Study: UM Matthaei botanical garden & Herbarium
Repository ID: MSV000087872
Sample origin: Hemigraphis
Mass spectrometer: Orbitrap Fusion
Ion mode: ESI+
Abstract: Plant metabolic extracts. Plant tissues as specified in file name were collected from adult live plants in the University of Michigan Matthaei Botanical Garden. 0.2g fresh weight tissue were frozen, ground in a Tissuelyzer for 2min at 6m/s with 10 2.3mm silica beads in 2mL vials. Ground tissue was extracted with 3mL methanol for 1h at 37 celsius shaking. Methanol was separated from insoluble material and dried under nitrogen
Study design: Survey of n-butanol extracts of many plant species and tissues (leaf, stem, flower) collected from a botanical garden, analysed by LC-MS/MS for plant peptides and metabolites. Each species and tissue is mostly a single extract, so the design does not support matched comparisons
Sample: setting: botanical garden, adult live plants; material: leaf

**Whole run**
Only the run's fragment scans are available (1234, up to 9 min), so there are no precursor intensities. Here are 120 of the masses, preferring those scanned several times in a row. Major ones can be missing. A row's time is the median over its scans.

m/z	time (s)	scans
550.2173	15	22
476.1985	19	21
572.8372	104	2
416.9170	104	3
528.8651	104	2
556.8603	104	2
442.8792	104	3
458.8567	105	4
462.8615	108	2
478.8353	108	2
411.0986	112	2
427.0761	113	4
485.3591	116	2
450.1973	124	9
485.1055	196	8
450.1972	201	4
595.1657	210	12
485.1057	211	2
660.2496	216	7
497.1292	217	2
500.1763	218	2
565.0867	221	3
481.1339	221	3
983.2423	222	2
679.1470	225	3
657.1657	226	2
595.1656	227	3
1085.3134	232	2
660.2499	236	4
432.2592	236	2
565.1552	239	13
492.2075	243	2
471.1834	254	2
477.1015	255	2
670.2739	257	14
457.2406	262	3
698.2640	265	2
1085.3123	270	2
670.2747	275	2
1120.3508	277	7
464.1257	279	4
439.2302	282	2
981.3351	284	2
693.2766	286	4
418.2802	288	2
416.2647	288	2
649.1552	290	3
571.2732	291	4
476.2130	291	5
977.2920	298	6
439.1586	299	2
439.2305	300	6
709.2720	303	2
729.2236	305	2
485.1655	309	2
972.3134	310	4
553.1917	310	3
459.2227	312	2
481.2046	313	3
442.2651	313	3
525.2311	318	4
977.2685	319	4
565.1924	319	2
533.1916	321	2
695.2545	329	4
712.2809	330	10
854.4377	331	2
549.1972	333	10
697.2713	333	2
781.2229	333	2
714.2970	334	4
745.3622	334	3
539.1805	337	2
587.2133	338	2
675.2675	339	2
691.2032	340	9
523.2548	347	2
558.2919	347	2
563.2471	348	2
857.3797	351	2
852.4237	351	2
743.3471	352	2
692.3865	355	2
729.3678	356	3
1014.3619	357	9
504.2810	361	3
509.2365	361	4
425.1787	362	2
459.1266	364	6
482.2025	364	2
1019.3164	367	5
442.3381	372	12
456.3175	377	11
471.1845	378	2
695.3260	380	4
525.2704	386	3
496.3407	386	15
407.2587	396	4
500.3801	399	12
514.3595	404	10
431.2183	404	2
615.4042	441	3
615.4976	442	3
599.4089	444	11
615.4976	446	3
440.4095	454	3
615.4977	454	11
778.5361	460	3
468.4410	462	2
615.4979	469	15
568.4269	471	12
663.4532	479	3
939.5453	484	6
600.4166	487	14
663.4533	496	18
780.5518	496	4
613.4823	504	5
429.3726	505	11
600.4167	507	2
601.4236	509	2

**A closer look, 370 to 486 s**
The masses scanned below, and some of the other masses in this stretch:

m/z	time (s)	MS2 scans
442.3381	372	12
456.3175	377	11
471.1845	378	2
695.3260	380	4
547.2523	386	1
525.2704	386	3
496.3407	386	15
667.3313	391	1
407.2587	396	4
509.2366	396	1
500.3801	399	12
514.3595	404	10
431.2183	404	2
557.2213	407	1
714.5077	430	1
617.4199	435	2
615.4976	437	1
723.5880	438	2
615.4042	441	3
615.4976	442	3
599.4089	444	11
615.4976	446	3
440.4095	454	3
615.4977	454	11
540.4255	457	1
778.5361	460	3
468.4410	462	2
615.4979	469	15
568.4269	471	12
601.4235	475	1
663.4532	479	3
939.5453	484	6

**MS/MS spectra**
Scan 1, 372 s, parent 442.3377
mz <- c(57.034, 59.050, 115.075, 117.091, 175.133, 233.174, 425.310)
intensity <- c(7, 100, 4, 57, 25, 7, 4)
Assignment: [M+NH4]+ of C21H44O8, probably PPG (7), CC(O)COC(C)COC(C)COC(C)COC(C)COC(C)COC(C)CO. Confidence 0.86. Class: Organooxygen compounds.
Assigned peaks: 57.034: C3H5O+ | 59.050: C3H7O+ | 115.075: C6H11O2+ | 117.091: C6H13O2+ | 175.133: C9H19O3+ | 233.174: C12H25O4+ | 425.310: C21H45O8+ (NH3 lost)
Candidates for C21H44O8 [M+NH4]+, with the chance of each: 0.86 PPG (7), CC(O)COC(C)COC(C)COC(C)COC(C)COC(C)COC(C)CO | 0.03 CC(O)COCC(C)OCC(C)OCC(C)OCC(C)OCC(C)OCC(C)O | 0.11 other

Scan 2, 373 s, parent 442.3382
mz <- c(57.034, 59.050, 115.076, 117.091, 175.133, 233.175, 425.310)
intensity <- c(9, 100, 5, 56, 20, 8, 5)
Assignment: [M+NH4]+ of C21H44O8, probably PPG (7), CC(O)COC(C)COC(C)COC(C)COC(C)COC(C)COC(C)CO. Confidence 0.86. Class: Organooxygen compounds.
Assigned peaks: 57.034: C3H5O+ | 59.050: C3H7O+ | 115.076: C6H11O2+ | 117.091: C6H13O2+ | 175.133: C9H19O3+ | 233.175: C12H25O4+ | 425.310: C21H45O8+ (NH3 lost)
Candidates for C21H44O8 [M+NH4]+, with the chance of each: 0.86 PPG (7), CC(O)COC(C)COC(C)COC(C)COC(C)COC(C)COC(C)CO | 0.03 CC(O)COCC(C)OCC(C)OCC(C)OCC(C)OCC(C)OCC(C)O | 0.11 other

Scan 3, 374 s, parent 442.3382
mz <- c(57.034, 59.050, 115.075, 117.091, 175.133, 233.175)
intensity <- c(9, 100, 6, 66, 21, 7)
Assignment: [M+NH4]+ of C21H44O8, probably PPG (7), CC(O)COC(C)COC(C)COC(C)COC(C)COC(C)COC(C)CO. Confidence 0.86. Class: Organooxygen compounds.
Assigned peaks: 57.034: C3H5O+ | 59.050: C3H7O+ | 115.075: C6H11O2+ | 117.091: C6H13O2+ | 175.133: C9H19O3+ | 233.175: C12H25O4+
Candidates for C21H44O8 [M+NH4]+, with the chance of each: 0.86 PPG (7), CC(O)COC(C)COC(C)COC(C)COC(C)COC(C)COC(C)CO | 0.03 CC(O)COCC(C)OCC(C)OCC(C)OCC(C)OCC(C)OCC(C)O | 0.11 other

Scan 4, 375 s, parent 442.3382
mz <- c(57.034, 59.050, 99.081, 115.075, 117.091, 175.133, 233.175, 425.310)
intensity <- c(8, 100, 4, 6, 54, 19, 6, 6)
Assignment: [M+NH4]+ of C21H44O8, probably PPG (7), CC(O)COC(C)COC(C)COC(C)COC(C)COC(C)COC(C)CO. Confidence 0.86.
Assigned peaks: 57.034: C3H5O+ | 59.050: C3H7O+ | 99.081: C6H11O+ | 115.075: C6H11O2+ | 117.091: C6H13O2+ | 175.133: C9H19O3+ | 233.175: C12H25O4+ | 425.310: C21H45O8+ (NH3 lost)
Candidates for C21H44O8 [M+NH4]+, with the chance of each: 0.86 PPG (7), CC(O)COC(C)COC(C)COC(C)COC(C)COC(C)COC(C)CO | 0.03 CC(O)COCC(C)OCC(C)OCC(C)OCC(C)OCC(C)OCC(C)O | 0.11 other

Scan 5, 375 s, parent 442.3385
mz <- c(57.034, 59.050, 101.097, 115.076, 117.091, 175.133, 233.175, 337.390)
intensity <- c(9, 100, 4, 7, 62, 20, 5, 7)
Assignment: [M+NH4]+ of C21H44O8, probably PPG (7), CC(O)COC(C)COC(C)COC(C)COC(C)COC(C)COC(C)CO. Confidence 0.86. Class: Organooxygen compounds.
Assigned peaks: 57.034: C3H5O+ | 59.050: C3H7O+ | 101.097: C6H13O+ | 115.076: C6H11O2+ | 117.091: C6H13O2+ | 175.133: C9H19O3+ | 233.175: C12H25O4+
Candidates for C21H44O8 [M+NH4]+, with the chance of each: 0.86 PPG (7), CC(O)COC(C)COC(C)COC(C)COC(C)COC(C)COC(C)CO | 0.03 CC(O)COCC(C)OCC(C)OCC(C)OCC(C)OCC(C)OCC(C)O | 0.11 other

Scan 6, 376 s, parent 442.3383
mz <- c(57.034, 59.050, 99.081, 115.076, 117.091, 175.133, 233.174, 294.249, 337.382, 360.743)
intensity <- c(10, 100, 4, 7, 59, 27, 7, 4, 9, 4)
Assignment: [M+NH4]+ of C21H44O8, probably PPG (7), CC(O)COC(C)COC(C)COC(C)COC(C)COC(C)COC(C)CO. Confidence 0.85. Class: Organooxygen compounds.
Assigned peaks: 57.034: C3H5O+ | 59.050: C3H7O+ | 99.081: C6H11O+ | 115.076: C6H11O2+ | 117.091: C6H13O2+ | 175.133: C9H19O3+ | 233.174: C12H25O4+
Candidates for C21H44O8 [M+NH4]+, with the chance of each: 0.85 PPG (7), CC(O)COC(C)COC(C)COC(C)COC(C)COC(C)COC(C)CO | 0.03 CC(O)COCC(C)OCC(C)OCC(C)OCC(C)OCC(C)OCC(C)O | 0.12 other

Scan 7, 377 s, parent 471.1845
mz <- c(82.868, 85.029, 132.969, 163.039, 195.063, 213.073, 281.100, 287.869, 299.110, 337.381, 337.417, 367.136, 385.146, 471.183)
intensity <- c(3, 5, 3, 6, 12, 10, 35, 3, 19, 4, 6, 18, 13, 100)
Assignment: [M+Na]+ of C20H32O11, probably CC(O)CC(=O)OC(C)CC(=O)OC(C)CC(=O)OC(C)CC(=O)OC(C)CC(=O)O. Confidence 0.77. Class: Carboxylic acids and derivatives.
Assigned peaks: 85.029: C4H5O2+ | 163.039: C9H7O3+ | 195.063: C8H12NaO4+ | 213.073: C8H14NaO5+ | 281.100: C12H18NaO6+ | 299.110: C12H20NaO7+ | 367.136: C16H24NaO8+ | 385.146: C16H26NaO9+ (C4H6O2 lost) | 471.183: C20H32NaO11+ (precursor)
Candidates for C20H32O11 [M+Na]+, with the chance of each: 0.77 CC(O)CC(=O)OC(C)CC(=O)OC(C)CC(=O)OC(C)CC(=O)OC(C)CC(=O)O | 0.23 other

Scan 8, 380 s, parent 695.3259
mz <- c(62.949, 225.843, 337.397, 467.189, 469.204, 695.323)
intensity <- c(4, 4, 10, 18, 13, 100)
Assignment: Ion C33H52NaO14+, likely [M+Na]+ of C33H52O14; structure open. This ion alone may not settle the call. Confidence 0.81.
Assigned peaks: 467.189: C21H32NaO10+ | 469.204: C21H34NaO10+ | 695.323: C33H52NaO14+ (precursor)

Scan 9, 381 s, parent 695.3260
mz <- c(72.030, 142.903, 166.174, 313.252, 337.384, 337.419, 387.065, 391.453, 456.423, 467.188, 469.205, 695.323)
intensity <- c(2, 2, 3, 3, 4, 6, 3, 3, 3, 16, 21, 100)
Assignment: Ion C33H52NaO14+, likely [M+Na]+ of C33H52O14; structure open. This ion alone may not settle the call. Confidence 0.87.
Assigned peaks: 467.188: C21H32NaO10+ | 695.323: C33H52NaO14+ (precursor)

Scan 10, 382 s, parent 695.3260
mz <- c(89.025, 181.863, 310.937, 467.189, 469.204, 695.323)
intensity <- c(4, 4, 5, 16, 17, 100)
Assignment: Ion C33H52NaO14+, likely [M+Na]+ of C33H52O14; structure open. This ion alone may not settle the call. Confidence 0.85.
Assigned peaks: 467.189: C21H32NaO10+ | 469.204: C21H34NaO10+ | 695.323: C33H52NaO14+ (precursor)

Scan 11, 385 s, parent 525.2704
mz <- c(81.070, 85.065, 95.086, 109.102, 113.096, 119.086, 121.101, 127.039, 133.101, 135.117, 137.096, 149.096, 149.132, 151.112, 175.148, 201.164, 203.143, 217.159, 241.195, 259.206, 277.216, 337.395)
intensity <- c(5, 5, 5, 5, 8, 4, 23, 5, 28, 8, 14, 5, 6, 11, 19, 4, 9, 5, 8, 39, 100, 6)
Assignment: Ion formula probably C27H41O10+. This ion alone may not settle the call. Confidence 0.54.
Assigned peaks: 81.070: C6H9+ | 85.065: C5H9O+ | 95.086: C7H11+ | 109.102: C8H13+ | 113.096: C7H13O+ | 119.086: C9H11+ | 121.101: C9H13+ | 127.039: C6H7O3+ | 133.101: C10H13+ | 135.117: C10H15+ | 137.096: C9H13O+ | 149.096: C10H13O+ | 149.132: C11H17+ | 151.112: C10H15O+ | 175.148: C13H19+ | 201.164: C15H21+ | 203.143: C14H19O+ | 217.159: C15H21O+ | 241.195: C18H25+ | 259.206: C18H27O+ | 277.216: C18H29O2+

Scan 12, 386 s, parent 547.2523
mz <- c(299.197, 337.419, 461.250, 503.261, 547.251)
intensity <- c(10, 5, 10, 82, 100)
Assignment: Ion C27H40NaO10+, likely [M+Na]+ of C27H40O10; structure open. Confidence 0.96.
Assigned peaks: 299.197: C18H28NaO2+ | 461.250: C24H38NaO7+ (C3H2O3 lost) | 503.261: C26H40NaO8+ (CO2 lost) | 547.251: C27H40NaO10+ (precursor)

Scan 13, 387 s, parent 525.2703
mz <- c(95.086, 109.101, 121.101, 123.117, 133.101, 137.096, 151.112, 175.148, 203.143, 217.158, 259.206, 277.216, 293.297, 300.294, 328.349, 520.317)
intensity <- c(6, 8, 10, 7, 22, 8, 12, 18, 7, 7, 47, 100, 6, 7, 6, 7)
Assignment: Appears at about the same time as scan 12, and the two masses fit one molecule, C27H40O10, as [M+Na]+ there and [M+H]+ here. The ion is then C27H41O10+.
Assigned peaks: 95.086: C7H11+ | 109.101: C8H13+ | 121.101: C9H13+ | 123.117: C9H15+ | 133.101: C10H13+ | 137.096: C9H13O+ | 151.112: C10H15O+ | 175.148: C13H19+ | 203.143: C14H19O+ | 217.158: C15H21O+ | 259.206: C18H27O+ | 277.216: C18H29O2+

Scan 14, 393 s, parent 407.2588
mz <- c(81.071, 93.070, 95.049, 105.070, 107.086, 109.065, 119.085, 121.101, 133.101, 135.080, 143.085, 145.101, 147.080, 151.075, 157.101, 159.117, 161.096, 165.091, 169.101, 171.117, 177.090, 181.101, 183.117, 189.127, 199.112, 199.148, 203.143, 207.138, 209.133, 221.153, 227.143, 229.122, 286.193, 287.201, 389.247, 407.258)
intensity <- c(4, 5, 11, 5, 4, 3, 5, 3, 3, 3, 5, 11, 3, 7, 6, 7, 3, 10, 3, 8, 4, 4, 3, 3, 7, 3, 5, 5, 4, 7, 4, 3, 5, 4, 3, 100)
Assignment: Ion formula probably C27H35O3+. Confidence 0.84.
Assigned peaks: 81.071: C6H9+ | 93.070: C7H9+ | 95.049: C6H7O+ | 105.070: C8H9+ | 107.086: C8H11+ | 109.065: C7H9O+ | 119.085: C9H11+ | 121.101: C9H13+ | 133.101: C10H13+ | 135.080: C9H11O+ | 143.085: C11H11+ | 145.101: C11H13+ | 147.080: C10H11O+ | 151.075: C9H11O2+ | 157.101: C12H13+ | 159.117: C12H15+ | 161.096: C11H13O+ | 165.091: C10H13O2+ | 169.101: C13H13+ | 171.117: C13H15+ | 181.101: C14H13+ | 183.117: C14H15+ | 189.127: C13H17O+ | 199.112: C14H15O+ | 199.148: C15H19+ | 203.143: C14H19O+ | 207.138: C13H19O2+ | 209.133: C16H17+ | 221.153: C14H21O2+ | 227.143: C16H19O+ | 229.122: C15H17O2+ | 286.193: C19H26O2+• | 287.201: C19H27O2+ | 389.247: C27H33O2+ (H2O lost) | 407.258: C27H35O3+ (precursor)

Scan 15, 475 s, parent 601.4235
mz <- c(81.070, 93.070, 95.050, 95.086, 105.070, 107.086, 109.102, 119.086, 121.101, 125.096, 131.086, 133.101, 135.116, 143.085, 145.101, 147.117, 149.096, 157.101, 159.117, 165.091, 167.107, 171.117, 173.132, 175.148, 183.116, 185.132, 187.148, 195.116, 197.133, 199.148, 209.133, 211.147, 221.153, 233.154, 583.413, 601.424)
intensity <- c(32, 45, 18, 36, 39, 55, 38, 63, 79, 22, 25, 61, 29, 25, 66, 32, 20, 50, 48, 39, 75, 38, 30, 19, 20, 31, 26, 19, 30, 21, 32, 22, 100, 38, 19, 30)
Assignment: Composition C40H57O4+; not identified further. Confidence 1.00. Class: Prenol lipids.
Assigned peaks: 81.070: C6H9+ | 93.070: C7H9+ | 95.050: C6H7O+ | 95.086: C7H11+ | 105.070: C8H9+ | 107.086: C8H11+ | 109.102: C8H13+ | 119.086: C9H11+ | 121.101: C9H13+ | 125.096: C8H13O+ | 131.086: C10H11+ | 133.101: C10H13+ | 135.116: C10H15+ | 143.085: C11H11+ | 145.101: C11H13+ | 147.117: C11H15+ | 149.096: C10H13O+ | 157.101: C12H13+ | 159.117: C12H15+ | 165.091: C10H13O2+ | 167.107: C10H15O2+ | 171.117: C13H15+ | 173.132: C13H17+ | 175.148: C13H19+ | 183.116: C14H15+ | 185.132: C14H17+ | 187.148: C14H19+ | 195.116: C15H15+ | 197.133: C15H17+ | 199.148: C15H19+ | 209.133: C16H17+ | 211.147: C16H19+ | 221.153: C14H21O2+ | 233.154: C15H21O2+ | 583.413: C40H55O3+ (H2O lost) | 601.424: C40H57O4+ (precursor)

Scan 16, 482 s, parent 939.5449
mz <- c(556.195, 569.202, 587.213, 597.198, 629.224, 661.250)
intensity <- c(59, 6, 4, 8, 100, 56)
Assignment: Ion formula probably C49H80NO16+. What was isolated is the M+1 isotope of that ion.

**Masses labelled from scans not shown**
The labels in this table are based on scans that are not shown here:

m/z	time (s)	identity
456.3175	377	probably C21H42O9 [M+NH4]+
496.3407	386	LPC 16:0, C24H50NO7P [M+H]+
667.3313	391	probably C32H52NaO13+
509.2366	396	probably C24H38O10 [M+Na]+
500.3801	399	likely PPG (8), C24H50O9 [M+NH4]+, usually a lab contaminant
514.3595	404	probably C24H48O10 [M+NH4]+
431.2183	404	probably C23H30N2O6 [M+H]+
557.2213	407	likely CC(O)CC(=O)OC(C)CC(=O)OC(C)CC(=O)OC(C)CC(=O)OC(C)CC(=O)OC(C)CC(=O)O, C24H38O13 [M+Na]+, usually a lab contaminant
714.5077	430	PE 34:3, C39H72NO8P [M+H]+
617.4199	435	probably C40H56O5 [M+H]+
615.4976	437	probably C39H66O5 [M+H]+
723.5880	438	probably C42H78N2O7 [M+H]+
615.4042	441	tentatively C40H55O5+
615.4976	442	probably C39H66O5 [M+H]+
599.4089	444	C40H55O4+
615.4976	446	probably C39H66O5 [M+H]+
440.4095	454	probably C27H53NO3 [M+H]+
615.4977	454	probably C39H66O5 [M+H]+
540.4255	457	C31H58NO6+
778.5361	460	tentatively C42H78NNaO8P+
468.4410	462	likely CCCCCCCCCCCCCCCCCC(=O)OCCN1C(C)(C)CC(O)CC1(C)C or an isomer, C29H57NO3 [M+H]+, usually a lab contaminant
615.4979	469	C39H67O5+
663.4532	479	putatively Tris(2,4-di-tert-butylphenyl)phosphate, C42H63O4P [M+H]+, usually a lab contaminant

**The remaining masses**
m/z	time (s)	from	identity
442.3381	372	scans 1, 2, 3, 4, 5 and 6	likely PPG (7), C21H44O8 [M+NH4]+, usually a lab contaminant
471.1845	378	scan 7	likely CC(O)CC(=O)OC(C)CC(=O)OC(C)CC(=O)OC(C)CC(=O)OC(C)CC(=O)O, C20H32O11 [M+Na]+
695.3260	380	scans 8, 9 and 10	probably C33H52O14 [M+Na]+
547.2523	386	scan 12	probably C27H40O10 [M+Na]+
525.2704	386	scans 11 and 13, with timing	probably [M+H]+ of the molecule that gives 547.2523 (C27H40O10)
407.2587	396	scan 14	tentatively C27H35O3+
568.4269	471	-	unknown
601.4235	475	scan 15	C40H57O4+
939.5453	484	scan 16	perhaps an isotope peak of C49H80NO16+

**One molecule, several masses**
- At 386 s, 2 masses probably come from one molecule, C27H40O10: 547.2523 [M+Na]+ and 525.2704 [M+H]+.